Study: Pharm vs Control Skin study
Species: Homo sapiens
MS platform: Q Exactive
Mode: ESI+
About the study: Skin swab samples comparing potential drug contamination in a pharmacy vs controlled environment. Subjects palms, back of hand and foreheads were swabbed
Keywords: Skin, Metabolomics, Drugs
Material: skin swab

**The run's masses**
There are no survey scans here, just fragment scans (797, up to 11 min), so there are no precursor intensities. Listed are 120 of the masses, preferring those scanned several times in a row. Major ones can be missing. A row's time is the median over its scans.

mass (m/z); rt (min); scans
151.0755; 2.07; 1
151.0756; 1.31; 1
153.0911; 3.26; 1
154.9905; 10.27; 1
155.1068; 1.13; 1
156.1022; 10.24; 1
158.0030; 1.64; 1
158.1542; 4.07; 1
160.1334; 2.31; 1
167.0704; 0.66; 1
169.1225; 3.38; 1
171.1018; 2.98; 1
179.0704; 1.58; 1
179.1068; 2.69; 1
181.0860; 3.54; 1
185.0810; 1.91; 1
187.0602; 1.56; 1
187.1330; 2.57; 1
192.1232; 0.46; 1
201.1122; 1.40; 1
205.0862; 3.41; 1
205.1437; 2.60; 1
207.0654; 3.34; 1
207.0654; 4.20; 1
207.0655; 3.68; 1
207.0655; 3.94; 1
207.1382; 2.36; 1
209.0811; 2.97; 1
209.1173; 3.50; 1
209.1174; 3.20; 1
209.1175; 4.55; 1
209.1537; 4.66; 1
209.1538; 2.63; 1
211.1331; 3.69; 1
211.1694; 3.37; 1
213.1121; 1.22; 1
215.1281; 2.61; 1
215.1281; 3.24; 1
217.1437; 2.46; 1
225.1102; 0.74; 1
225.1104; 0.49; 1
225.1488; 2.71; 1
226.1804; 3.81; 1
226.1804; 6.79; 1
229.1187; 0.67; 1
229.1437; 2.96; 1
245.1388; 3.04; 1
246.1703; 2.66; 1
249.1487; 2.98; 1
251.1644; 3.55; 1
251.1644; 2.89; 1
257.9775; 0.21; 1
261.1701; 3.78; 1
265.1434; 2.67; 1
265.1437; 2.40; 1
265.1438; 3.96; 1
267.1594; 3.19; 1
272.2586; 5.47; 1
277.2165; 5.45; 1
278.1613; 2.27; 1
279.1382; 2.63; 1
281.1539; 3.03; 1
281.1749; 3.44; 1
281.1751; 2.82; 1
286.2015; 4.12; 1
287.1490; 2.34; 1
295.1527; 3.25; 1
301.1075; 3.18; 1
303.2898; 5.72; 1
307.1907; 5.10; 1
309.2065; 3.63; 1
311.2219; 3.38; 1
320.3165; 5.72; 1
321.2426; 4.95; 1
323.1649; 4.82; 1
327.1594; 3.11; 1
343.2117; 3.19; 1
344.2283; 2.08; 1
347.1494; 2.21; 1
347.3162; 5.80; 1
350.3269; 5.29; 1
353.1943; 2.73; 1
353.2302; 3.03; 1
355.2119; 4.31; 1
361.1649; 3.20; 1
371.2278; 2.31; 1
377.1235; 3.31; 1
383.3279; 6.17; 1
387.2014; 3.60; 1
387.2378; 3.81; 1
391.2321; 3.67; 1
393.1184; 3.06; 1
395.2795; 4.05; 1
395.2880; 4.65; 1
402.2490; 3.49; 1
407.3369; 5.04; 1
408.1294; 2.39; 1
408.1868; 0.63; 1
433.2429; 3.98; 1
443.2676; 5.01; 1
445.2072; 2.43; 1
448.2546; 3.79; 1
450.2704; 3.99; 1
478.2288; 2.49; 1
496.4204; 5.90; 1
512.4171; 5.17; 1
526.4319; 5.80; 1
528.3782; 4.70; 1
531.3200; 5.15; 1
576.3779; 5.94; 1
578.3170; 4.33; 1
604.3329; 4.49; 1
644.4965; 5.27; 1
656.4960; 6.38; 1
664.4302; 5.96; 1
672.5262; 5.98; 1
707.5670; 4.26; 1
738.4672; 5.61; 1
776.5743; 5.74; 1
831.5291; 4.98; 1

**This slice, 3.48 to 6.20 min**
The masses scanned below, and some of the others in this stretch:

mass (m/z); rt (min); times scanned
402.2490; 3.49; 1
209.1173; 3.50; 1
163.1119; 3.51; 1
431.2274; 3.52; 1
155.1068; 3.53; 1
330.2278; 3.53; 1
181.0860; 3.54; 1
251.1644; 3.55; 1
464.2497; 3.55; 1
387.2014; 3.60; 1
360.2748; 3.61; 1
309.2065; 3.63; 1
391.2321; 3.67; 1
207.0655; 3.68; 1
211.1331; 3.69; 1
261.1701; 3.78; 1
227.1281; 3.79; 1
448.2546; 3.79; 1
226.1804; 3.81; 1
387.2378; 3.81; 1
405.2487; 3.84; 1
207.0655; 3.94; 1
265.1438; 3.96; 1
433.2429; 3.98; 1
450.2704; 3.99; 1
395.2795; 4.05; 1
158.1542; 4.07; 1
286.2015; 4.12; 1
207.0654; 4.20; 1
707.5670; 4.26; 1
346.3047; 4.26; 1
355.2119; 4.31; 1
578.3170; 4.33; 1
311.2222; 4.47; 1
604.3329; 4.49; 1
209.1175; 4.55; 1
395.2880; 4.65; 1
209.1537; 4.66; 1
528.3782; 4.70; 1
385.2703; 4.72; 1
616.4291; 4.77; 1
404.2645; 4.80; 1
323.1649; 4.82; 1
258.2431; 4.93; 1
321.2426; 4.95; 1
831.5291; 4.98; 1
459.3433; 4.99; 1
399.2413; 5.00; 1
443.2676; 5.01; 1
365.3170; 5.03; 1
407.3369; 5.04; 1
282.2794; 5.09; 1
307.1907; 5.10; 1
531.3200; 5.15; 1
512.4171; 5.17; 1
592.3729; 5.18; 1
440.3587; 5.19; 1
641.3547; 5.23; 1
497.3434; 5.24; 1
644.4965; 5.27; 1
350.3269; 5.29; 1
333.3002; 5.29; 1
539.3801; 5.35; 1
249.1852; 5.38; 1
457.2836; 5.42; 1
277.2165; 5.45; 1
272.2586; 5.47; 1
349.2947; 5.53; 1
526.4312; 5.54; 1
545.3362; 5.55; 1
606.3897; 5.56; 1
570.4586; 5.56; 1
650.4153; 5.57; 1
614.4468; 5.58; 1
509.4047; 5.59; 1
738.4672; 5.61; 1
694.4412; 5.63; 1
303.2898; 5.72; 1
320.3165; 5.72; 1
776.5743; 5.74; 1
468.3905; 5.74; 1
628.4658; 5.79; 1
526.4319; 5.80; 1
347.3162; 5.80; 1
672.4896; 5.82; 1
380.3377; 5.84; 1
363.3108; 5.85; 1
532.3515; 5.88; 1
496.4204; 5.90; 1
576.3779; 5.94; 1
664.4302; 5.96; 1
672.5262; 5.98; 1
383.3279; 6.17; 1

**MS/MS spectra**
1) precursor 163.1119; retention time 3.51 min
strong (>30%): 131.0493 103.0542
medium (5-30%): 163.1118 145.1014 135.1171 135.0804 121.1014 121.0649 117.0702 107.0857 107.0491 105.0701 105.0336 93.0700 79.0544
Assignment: The ion is C11H15O+.

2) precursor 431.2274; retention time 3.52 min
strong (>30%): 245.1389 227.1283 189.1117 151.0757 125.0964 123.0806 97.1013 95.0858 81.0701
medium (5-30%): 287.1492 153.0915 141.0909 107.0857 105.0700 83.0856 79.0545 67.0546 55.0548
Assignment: Tentative composition C21H35O9+.
Fragment ions: 287.1492 = C14H23O6+; 245.1389 = C12H21O5+; 227.1283 = C12H19O4+; 189.1117 = C9H17O4+; 153.0915 = C9H13O2+; 151.0757 = C9H11O2+; 141.0909 = C8H13O2+; 125.0964 = C8H13O+; 123.0806 = C8H11O+; 107.0857 = C8H11+; 105.0700 = C8H9+; 97.1013 = C7H13+; 95.0858 = C7H11+; 83.0856 = C6H11+; 81.0701 = C6H9+; 79.0545 = C6H7+; 67.0546 = C5H7+; 55.0548 = C4H7+

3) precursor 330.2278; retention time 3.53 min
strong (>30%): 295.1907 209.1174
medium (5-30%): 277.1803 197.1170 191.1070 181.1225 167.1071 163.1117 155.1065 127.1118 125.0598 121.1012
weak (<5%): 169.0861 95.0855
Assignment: Likely formula C17H28O5 ([M+NH4]+, ion C17H32NO5+). Much of the strong signal is not assigned to this ion.

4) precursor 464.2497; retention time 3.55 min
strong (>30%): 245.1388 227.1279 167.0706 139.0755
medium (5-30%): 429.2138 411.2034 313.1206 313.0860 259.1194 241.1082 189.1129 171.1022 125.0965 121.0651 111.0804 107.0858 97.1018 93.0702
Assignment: Tentative composition C21H38NO10+.
Fragment ions: 429.2138 = C21H33O9+; 245.1388 = C12H21O5+; 241.1082 = C12H17O5+; 227.1279 = C12H19O4+; 189.1129 = C9H17O4+; 171.1022 = C9H15O3+; 167.0706 = C9H11O3+; 139.0755 = C8H11O2+; 125.0965 = C8H13O+; 121.0651 = C8H9O+; 111.0804 = C7H11O+; 107.0858 = C8H11+; 97.1018 = C7H13+; 93.0702 = C7H9+

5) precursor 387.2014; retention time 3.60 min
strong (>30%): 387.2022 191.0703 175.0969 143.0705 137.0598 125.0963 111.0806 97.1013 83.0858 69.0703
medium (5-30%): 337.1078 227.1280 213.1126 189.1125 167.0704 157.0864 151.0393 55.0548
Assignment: Likely formula C19H30O8 ([M+H]+, ion C19H31O8+). Estimated probability 0.77.
Fragment ions: 387.2022 = precursor; 227.1280 = C12H19O4+; 213.1126 = C11H17O4+; 191.0703 = C11H11O3+; 189.1125 = C9H17O4+; 175.0969 = C8H15O4+; 167.0704 = C9H11O3+; 157.0864 = C8H13O3+; 151.0393 = C8H7O3+; 143.0705 = C7H11O3+; 137.0598 = C8H9O2+; 125.0963 = C8H13O+; 111.0806 = C7H11O+; 97.1013 = C7H13+; 83.0858 = C6H11+; 69.0703 = C5H9+; 55.0548 = C4H7+

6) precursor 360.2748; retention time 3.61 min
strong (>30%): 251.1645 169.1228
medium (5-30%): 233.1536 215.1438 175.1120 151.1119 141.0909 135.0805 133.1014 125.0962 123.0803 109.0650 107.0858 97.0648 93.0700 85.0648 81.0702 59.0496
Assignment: Tentative composition C19H38NO5+. This spectrum alone may not be enough to confirm it. Estimated probability 0.68.
Fragment ions: 175.1120 = C12H15O+; 169.1228 = C10H17O2+; 151.1119 = C10H15O+; 141.0909 = C8H13O2+; 135.0805 = C9H11O+; 133.1014 = C10H13+; 125.0962 = C8H13O+; 123.0803 = C8H11O+; 109.0650 = C7H9O+; 107.0858 = C8H11+; 97.0648 = C6H9O+; 93.0700 = C7H9+; 85.0648 = C5H9O+; 81.0702 = C6H9+; 59.0496 = C3H7O+

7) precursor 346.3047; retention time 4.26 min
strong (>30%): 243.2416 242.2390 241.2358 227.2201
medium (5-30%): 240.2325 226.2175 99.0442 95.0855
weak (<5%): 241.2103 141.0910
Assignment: Small ions: 99.0442 C5H7O2+, 95.0855 C7H11+.

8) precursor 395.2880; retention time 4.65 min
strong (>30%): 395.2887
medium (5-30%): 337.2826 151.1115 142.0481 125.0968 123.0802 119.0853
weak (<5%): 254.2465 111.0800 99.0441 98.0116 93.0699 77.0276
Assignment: Small ions: 123.0802 C8H11O+, 119.0853 C9H11+, 99.0441 C5H7O2+, 93.0699 C7H9+.

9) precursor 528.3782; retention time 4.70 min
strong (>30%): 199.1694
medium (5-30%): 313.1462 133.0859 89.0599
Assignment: Small ions: 133.0859 C6H13O3+, 89.0599 C4H9O2+. Commonly read as 89.0599 (polyethylene glycol unit), though other structures fit.

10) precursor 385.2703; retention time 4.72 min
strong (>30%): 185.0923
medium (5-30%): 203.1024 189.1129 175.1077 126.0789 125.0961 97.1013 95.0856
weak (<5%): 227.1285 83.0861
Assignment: C20H37N2O5+ fits the precursor's mass; [M+H]+ of C20H36N2O5. Structure not assigned.
Fragment ions: 227.1285 = C12H19O4+; 203.1024 = C8H15N2O4+; 189.1129 = C9H17O4+; 185.0923 = C8H13N2O3+; 175.1077 = C7H15N2O3+; 125.0961 = C8H13O+; 97.1013 = C7H13+; 95.0856 = C7H11+; 83.0861 = C6H11+

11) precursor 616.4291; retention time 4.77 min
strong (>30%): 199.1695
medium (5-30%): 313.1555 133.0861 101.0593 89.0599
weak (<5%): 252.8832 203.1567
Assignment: Likely formula C29H58O12 ([M+NH4]+, ion C29H62NO12+). Estimated probability 0.93.
Fragment ions: 199.1695 = C12H23O2+; 133.0861 = C6H13O3+; 101.0593 = C5H9O2+; 89.0599 = C4H9O2+

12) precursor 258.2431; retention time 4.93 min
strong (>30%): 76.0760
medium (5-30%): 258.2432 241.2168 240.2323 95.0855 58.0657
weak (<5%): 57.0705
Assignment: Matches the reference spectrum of Lauric isopropanolamide. Formula C15H31NO2, ion [M+H]+, structure CCCCCCCCCCCC(=O)NCC(C)O. Chain isomers are possible. (Lipids and lipid-like molecules > Fatty Acyls).
Fragment ions: 258.2432 = precursor; 241.2168 = C15H29O2+; 240.2323 = C15H30NO+; 95.0855 = C7H11+; 76.0760 = C3H10NO+; 58.0657 = C3H8N+; 57.0705 = C4H9+

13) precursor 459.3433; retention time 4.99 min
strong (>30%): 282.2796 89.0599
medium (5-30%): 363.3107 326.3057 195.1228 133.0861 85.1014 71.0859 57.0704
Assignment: Tentative composition C24H47N2O6+. Estimated probability 0.79. Class: Carboxylic acids and derivatives.
Fragment ions: 363.3107 = C20H43O5+; 326.3057 = C20H40NO2+; 282.2796 = C18H36NO+; 195.1228 = C8H19O5+; 85.1014 = C6H13+; 71.0859 = C5H11+; 57.0704 = C4H9+
Possible structures for C24H46N2O6 [M+H]+ (probability): CCCCCCCCCCCCCCCC(=O)NCCN(CCOCC(=O)O)CC(=O)O, p=0.12; not listed, p=0.88

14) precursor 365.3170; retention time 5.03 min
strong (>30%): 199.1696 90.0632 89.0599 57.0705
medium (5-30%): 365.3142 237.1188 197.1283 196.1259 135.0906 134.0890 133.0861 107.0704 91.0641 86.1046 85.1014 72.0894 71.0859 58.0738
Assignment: Small ions: 133.0861 C6H13O3+, 107.0704 C4H11O3+, 89.0599 C4H9O2+, 85.1014 C6H13+, 71.0859 C5H11+. Commonly read as 133.0861 (polyethylene glycol unit), 89.0599 (polyethylene glycol unit), though other structures fit.

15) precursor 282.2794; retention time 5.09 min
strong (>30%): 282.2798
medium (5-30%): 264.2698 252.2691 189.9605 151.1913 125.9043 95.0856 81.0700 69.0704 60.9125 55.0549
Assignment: The ion is C18H36NO+. Estimated probability 0.99.
Fragment ions: 282.2798 = precursor; 264.2698 = C18H34N+; 252.2691 = C17H34N+; 95.0856 = C7H11+; 81.0700 = C6H9+; 69.0704 = C5H9+; 55.0549 = C4H7+

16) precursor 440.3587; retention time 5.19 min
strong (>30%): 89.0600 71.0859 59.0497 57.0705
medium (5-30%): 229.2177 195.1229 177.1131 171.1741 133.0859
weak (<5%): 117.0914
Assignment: Likely formula C22H46O7 ([M+NH4]+, ion C22H50NO7+). Estimated probability 0.99. Class: Organooxygen compounds.
Fragment ions: 195.1229 = C8H19O5+; 177.1131 = C8H17O4+; 171.1741 = C11H23O+; 133.0859 = C6H13O3+; 117.0914 = C6H13O2+; 89.0600 = C4H9O2+; 71.0859 = C5H11+; 59.0497 = C3H7O+; 57.0705 = C4H9+
Possible structures for C22H46O7 [M+NH4]+ (probability): CCCCCCCCOCC(C)OCC(C)OCCOCCOCCOCCO (in silico), p=0.19; CCCCC(CC)COCC(C)OCC(C)OCCOCCOCCOCCO (in silico), p=0.03; not listed, p=0.78

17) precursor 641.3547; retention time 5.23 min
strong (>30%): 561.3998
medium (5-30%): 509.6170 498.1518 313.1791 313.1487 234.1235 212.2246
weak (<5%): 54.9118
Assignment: Likely formula C28H58O12S ([M+Na]+, ion C28H58NaO12S+). This ion alone may not settle the call. Estimated probability 0.77.
Fragment ions: 561.3998 = C28H58NaO9+

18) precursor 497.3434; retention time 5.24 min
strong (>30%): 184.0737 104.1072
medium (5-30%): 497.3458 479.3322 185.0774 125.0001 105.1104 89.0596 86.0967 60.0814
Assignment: The ion is C24H51NO7P+. Estimated probability 0.98. Class: Glycerophospholipids. The selected precursor is its M+1 isotope peak.

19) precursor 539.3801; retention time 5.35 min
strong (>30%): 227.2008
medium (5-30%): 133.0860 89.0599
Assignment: Tentative composition C27H55O10+. Estimated probability 0.77. Class: Glycerolipids.
Fragment ions: 227.2008 = C14H27O2+; 133.0860 = C6H13O3+; 89.0599 = C4H9O2+

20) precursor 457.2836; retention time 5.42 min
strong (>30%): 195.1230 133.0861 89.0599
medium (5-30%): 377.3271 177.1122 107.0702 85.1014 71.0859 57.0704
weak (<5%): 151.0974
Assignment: Likely formula C21H44O8S ([M+H]+, ion C21H45O8S+). Estimated probability 0.99. Class: Organic sulfuric acids and derivatives.
Fragment ions: 377.3271 = C21H45O5+; 195.1230 = C8H19O5+; 177.1122 = C8H17O4+; 151.0974 = C6H15O4+; 133.0861 = C6H13O3+; 107.0702 = C4H11O3+; 89.0599 = C4H9O2+; 85.1014 = C6H13+; 71.0859 = C5H11+; 57.0704 = C4H9+
Possible structures for C21H44O8S [M+H]+ (probability): CCCCCCCCCCCCCOCCOCCOCCOCCOS(=O)(=O)O, p=0.48; not listed, p=0.52

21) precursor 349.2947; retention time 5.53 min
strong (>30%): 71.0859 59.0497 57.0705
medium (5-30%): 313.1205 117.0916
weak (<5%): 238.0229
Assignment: Likely formula C19H40O5 ([M+H]+, ion C19H41O5+). Estimated probability 0.95. Class: Organooxygen compounds.
Fragment ions: 117.0916 = C6H13O2+; 71.0859 = C5H11+; 59.0497 = C3H7O+; 57.0705 = C4H9+

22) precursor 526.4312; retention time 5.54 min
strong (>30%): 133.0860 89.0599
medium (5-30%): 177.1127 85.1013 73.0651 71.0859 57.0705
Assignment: [M+NH4]+ of C27H56O8; a weak lead is CCCCCCCCCCCCCOCCOCCOCCOCCOCCOCCOCCO or something close to it. Estimated probability 0.69. Class: Organooxygen compounds.
Fragment ions: 85.1013 = C6H13+; 73.0651 = C4H9O+; 71.0859 = C5H11+; 57.0705 = C4H9+

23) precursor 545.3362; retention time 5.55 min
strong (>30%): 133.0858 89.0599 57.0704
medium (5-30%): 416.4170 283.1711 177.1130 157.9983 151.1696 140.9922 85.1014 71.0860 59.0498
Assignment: Tentative composition C25H53O10S+. This ion alone may not settle the call. Estimated probability 0.68.
Fragment ions: 177.1130 = C8H17O4+; 133.0858 = C6H13O3+; 89.0599 = C4H9O2+; 85.1014 = C6H13+; 71.0860 = C5H11+; 59.0498 = C3H7O+; 57.0704 = C4H9+

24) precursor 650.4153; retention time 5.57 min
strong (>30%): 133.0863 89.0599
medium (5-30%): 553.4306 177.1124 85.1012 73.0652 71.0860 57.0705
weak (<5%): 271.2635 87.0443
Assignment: Likely formula C29H60O12S ([M+NH4]+, ion C29H64NO12S+). Estimated probability 0.77.
Fragment ions: 553.4306 = C29H61O9+; 271.2635 = C17H35O2+; 177.1124 = C8H17O4+; 133.0863 = C6H13O3+; 89.0599 = C4H9O2+; 87.0443 = C4H7O2+; 85.1012 = C6H13+; 73.0652 = C4H9O+; 71.0860 = C5H11+; 57.0705 = C4H9+
Possible structures for C29H60O12S [M+NH4]+ (probability): CCCCCCCCCCCCCOCCOCCOCCOCCOCCOCCOCCOCCOS(=O)(=O)O, p=0.48; not listed, p=0.52

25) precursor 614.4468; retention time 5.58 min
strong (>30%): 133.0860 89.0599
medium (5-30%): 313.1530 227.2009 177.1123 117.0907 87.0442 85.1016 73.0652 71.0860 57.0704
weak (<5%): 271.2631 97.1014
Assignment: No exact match. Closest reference: Polidocanol, CCCCCCCCCCCCOCCOCCOCCOCCOCCOCCOCCOCCOCCO ([M+NH4]+ 600.4681), shifted by +13.9793 (+O -H2). So [M+NH4]+ of C30H60O11. The scaffold is a hypothesis.
Fragment ions: 227.2009 = C14H27O2+; 177.1123 = C8H17O4+; 133.0860 = C6H13O3+; 117.0907 = C6H13O2+; 97.1014 = C7H13+; 89.0599 = C4H9O2+; 87.0442 = C4H7O2+; 85.1016 = C6H13+; 73.0652 = C4H9O+; 71.0860 = C5H11+; 57.0704 = C4H9+

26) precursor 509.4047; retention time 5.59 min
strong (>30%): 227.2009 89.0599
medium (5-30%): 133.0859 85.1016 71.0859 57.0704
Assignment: Appears at about the same time as scan 22, and the two masses fit one molecule, C27H56O8, as [M+NH4]+ there and [M+H]+ here. The ion is then C27H57O8+.
Fragment ions: 227.2009 = C14H27O2+; 85.1016 = C6H13+; 71.0859 = C5H11+; 57.0704 = C4H9+

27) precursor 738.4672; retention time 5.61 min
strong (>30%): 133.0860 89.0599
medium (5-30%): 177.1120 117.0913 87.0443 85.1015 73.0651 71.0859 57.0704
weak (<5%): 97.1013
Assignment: Candidate ion formulas, none certain: C40H65N3NaO8+ 0.22. Small ions: 133.0860 C6H13O3+, 117.0913 C6H13O2+, 89.0599 C4H9O2+, 87.0443 C4H7O2+, 85.1015 C6H13+, 73.0651 C4H9O+, 71.0859 C5H11+, 57.0704 C4H9+. Commonly read as 133.0860 (polyethylene glycol unit), 89.0599 (polyethylene glycol unit), though other structures fit.

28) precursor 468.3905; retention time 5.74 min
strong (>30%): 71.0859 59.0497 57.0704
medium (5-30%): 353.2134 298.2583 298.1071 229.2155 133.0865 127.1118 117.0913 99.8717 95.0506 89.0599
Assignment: Likely formula C24H50O7 ([M+NH4]+, ion C24H54NO7+). Estimated probability 0.95. Class: Organooxygen compounds.
Fragment ions: 127.1118 = C8H15O+; 117.0913 = C6H13O2+; 71.0859 = C5H11+; 59.0497 = C3H7O+; 57.0704 = C4H9+
Possible structures for C24H50O7 [M+NH4]+ (probability): CCCCCCCCOCC(C)OCC(C)OCC(C)OCC(C)OCCOCCO (in silico), p=0.11; CCCCC(CC)COCC(C)OCC(C)OCC(C)OCC(C)OCCOCCO (in silico), p=0.03; not listed, p=0.86

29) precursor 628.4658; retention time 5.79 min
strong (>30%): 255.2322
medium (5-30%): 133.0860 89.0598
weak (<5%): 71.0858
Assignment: Likely formula C31H62O11 ([M+NH4]+, ion C31H66NO11+). Estimated probability 0.97.
Fragment ions: 255.2322 = C16H31O2+; 133.0860 = C6H13O3+; 89.0598 = C4H9O2+; 71.0858 = C5H11+
Possible structures for C31H62O11 [M+NH4]+ (probability): CCCCCCCCCCCCCC(=O)OCCOCCOCCOCC(O)COCCOCCOCCOCCO (in silico), p=0.07; CCCCCCCCCCCCCC(=O)OCCOCCOCCOCCOCC(O)COCCOCCOCCO (in silico), p=0.06; not listed, p=0.87

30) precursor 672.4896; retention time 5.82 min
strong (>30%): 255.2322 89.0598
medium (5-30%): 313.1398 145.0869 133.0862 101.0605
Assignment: Likely formula C33H66O12 ([M+NH4]+, ion C33H70NO12+). Estimated probability 0.95.
Fragment ions: 255.2322 = C16H31O2+; 145.0869 = C7H13O3+; 133.0862 = C6H13O3+; 101.0605 = C5H9O2+; 89.0598 = C4H9O2+
Possible structures for C33H66O12 [M+NH4]+ (probability): CCCCCCCCCCCCCC(=O)OCCOCCOCCOCCOCC(O)COCCOCCOCCOCCO (in silico), p=0.08; CCCCCCCCCCCCCC(=O)OCCOCCOCCOCCOCCOCC(O)COCCOCCOCCO (in silico), p=0.04; not listed, p=0.88

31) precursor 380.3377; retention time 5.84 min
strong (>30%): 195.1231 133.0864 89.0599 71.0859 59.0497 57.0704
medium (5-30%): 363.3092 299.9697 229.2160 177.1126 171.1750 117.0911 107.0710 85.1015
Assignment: Likely 3,6,9,12-Tetraoxatetracosan-1-ol, CCCCCCCCCCCCOCCOCCOCCOCCO or a close isomer (C20H42O5, [M+NH4]+). Estimated probability 0.78. Class: Organooxygen compounds.
Fragment ions: 195.1231 = C8H19O5+; 171.1750 = C11H23O+; 117.0911 = C6H13O2+; 107.0710 = C4H11O3+; 85.1015 = C6H13+; 71.0859 = C5H11+; 59.0497 = C3H7O+; 57.0704 = C4H9+

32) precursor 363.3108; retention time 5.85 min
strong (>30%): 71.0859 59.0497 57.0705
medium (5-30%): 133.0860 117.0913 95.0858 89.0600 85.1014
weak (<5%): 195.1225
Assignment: Comes out with scan 31, and the two masses fit one molecule, C20H42O5, as [M+NH4]+ there and [M+H]+ here. So this ion is probably C20H43O5+.
Fragment ions: 195.1225 = C8H19O5+; 117.0913 = C6H13O2+; 95.0858 = C7H11+; 85.1014 = C6H13+; 71.0859 = C5H11+; 59.0497 = C3H7O+; 57.0705 = C4H9+

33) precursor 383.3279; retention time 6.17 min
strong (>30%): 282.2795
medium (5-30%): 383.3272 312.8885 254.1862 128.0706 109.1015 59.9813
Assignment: Candidate ion formulas, none certain: C22H43N2O3+ 0.54. If right, neutral C22H42N2O3, [M+H]+. Assuming C22H43N2O3+: assigned product ions: 282.2795 C18H36NO+, 128.0706 C6H10NO2+, 109.1015 C8H13+.

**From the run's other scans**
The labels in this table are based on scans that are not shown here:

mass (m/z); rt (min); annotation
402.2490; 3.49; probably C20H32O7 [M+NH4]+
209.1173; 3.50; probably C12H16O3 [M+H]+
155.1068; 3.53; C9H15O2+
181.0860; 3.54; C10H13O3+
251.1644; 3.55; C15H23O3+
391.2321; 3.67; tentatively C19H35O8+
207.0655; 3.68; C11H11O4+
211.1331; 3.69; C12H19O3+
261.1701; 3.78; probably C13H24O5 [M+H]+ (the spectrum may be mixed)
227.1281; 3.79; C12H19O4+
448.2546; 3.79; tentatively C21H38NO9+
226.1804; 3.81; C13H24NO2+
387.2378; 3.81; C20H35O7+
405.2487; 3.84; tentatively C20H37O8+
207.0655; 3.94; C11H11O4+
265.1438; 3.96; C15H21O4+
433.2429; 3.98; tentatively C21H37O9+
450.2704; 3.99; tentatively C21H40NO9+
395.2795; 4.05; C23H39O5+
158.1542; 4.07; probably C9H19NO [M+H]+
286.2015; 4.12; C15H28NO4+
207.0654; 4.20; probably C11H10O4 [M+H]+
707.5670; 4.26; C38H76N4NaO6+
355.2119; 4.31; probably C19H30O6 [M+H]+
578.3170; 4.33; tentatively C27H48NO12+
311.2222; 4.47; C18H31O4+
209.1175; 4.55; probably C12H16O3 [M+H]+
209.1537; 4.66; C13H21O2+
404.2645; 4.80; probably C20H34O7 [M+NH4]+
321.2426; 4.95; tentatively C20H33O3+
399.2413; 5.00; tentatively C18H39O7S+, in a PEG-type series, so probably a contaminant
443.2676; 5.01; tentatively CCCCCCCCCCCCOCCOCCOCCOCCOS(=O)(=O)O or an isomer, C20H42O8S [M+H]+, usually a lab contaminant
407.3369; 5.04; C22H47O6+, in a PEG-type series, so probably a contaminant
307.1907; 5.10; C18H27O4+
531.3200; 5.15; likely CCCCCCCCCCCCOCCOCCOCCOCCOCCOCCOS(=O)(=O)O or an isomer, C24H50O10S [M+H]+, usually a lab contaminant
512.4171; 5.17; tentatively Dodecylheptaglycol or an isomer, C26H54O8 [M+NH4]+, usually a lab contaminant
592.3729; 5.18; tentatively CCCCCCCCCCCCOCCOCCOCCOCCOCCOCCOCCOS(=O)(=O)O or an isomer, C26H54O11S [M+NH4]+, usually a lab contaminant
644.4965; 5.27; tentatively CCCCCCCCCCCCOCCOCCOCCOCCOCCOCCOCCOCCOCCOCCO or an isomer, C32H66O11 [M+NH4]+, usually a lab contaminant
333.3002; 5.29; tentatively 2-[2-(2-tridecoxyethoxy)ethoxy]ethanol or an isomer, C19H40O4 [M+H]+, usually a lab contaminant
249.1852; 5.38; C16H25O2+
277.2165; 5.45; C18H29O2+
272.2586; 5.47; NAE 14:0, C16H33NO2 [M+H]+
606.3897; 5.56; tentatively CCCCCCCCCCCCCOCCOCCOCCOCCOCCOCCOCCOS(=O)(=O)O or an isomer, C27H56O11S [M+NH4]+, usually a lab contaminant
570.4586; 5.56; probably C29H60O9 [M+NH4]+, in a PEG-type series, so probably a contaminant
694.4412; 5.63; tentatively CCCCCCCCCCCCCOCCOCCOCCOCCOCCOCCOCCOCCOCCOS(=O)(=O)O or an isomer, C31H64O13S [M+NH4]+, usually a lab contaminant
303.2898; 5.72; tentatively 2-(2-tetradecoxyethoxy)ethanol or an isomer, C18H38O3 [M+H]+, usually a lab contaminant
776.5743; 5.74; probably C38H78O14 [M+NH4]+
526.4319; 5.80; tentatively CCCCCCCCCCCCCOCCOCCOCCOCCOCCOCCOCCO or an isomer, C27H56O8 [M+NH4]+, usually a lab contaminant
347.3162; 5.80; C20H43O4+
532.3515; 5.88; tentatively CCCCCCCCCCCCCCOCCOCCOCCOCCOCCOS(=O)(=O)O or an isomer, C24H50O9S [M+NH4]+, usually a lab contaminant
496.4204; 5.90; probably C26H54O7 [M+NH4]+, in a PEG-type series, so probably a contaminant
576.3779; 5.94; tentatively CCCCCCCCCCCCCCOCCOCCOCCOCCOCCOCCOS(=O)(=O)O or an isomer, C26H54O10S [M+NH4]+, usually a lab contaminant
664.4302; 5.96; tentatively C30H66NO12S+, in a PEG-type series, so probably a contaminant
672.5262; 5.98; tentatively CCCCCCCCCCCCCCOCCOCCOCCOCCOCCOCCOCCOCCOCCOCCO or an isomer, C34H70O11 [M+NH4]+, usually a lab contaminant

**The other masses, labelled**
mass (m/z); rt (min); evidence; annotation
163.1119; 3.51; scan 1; probably C11H15O+
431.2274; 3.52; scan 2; tentatively C21H35O9+
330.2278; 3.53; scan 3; probably C17H28O5 [M+NH4]+ (the spectrum may be mixed)
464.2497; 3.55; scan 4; tentatively C21H38NO10+
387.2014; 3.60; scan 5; probably C19H30O8 [M+H]+
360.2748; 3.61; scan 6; tentatively C19H38NO5+
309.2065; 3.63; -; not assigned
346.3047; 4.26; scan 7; not assigned
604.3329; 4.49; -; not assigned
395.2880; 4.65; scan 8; not assigned
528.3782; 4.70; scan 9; not assigned
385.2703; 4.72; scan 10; probably C20H36N2O5 [M+H]+
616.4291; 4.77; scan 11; probably C29H58O12 [M+NH4]+
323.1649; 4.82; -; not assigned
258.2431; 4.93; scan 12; putatively Lauric isopropanolamide or an isomer, C15H31NO2 [M+H]+
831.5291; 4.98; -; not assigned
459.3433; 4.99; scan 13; tentatively C24H47N2O6+
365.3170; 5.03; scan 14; not assigned
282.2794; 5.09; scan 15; C18H36NO+
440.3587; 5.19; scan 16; probably C22H46O7 [M+NH4]+
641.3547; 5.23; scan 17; probably C28H58O12S [M+Na]+
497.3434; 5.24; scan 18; perhaps an isotope peak of C24H51NO7P+
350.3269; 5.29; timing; probably [M+NH4]+ of the molecule that gives 333.3002 (tentatively 2-[2-(2-tridecoxyethoxy)ethoxy]ethanol or an isomer), usually a lab contaminant
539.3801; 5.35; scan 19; tentatively C27H55O10+
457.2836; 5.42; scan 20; probably C21H44O8S [M+H]+, in a PEG-type series, so probably a contaminant
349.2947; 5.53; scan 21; probably C19H40O5 [M+H]+
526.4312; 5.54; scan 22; tentatively CCCCCCCCCCCCCOCCOCCOCCOCCOCCOCCOCCO or an isomer, C27H56O8 [M+NH4]+, usually a lab contaminant
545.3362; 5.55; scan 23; tentatively C25H53O10S+, in a PEG-type series, so probably a contaminant
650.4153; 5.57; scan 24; probably C29H60O12S [M+NH4]+
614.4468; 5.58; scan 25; probably C30H60O11 [M+NH4]+
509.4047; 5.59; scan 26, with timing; probably [M+H]+ of the molecule that gives 526.4312 (tentatively CCCCCCCCCCCCCOCCOCCOCCOCCOCCOCCOCCO or an isomer), usually a lab contaminant
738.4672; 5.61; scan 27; not assigned
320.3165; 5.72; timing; probably [M+NH4]+ of the molecule that gives 303.2898 (tentatively 2-(2-tetradecoxyethoxy)ethanol or an isomer), usually a lab contaminant
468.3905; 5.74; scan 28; probably C24H50O7 [M+NH4]+, in a PEG-type series, so probably a contaminant
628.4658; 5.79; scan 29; probably C31H62O11 [M+NH4]+
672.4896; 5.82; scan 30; probably C33H66O12 [M+NH4]+
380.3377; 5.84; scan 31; likely 3,6,9,12-Tetraoxatetracosan-1-ol or an isomer, C20H42O5 [M+NH4]+, usually a lab contaminant
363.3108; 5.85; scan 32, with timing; probably [M+H]+ of the molecule that gives 380.3377 (likely 3,6,9,12-Tetraoxatetracosan-1-ol or an isomer), usually a lab contaminant
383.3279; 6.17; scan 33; not assigned

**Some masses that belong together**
- At 5.29 min, 2 masses probably come from one molecule, tentatively 2-[2-(2-tridecoxyethoxy)ethoxy]ethanol or an isomer (C19H40O4), usually a lab contaminant: 333.3002 [M+H]+ and 350.3269 [M+NH4]+.
- At 5.54 min, 2 masses probably come from one molecule, tentatively CCCCCCCCCCCCCOCCOCCOCCOCCOCCOCCOCCO or an isomer (C27H56O8), usually a lab contaminant: 526.4312 [M+NH4]+ and 509.4047 [M+H]+.
- At 5.72 min, 2 masses probably come from one molecule, tentatively 2-(2-tetradecoxyethoxy)ethanol or an isomer (C18H38O3), usually a lab contaminant: 303.2898 [M+H]+ and 320.3165 [M+NH4]+.
- At 5.84 min, 2 masses probably come from one molecule, likely 3,6,9,12-Tetraoxatetracosan-1-ol or an isomer (C20H42O5), usually a lab contaminant: 380.3377 [M+NH4]+ and 363.3108 [M+H]+.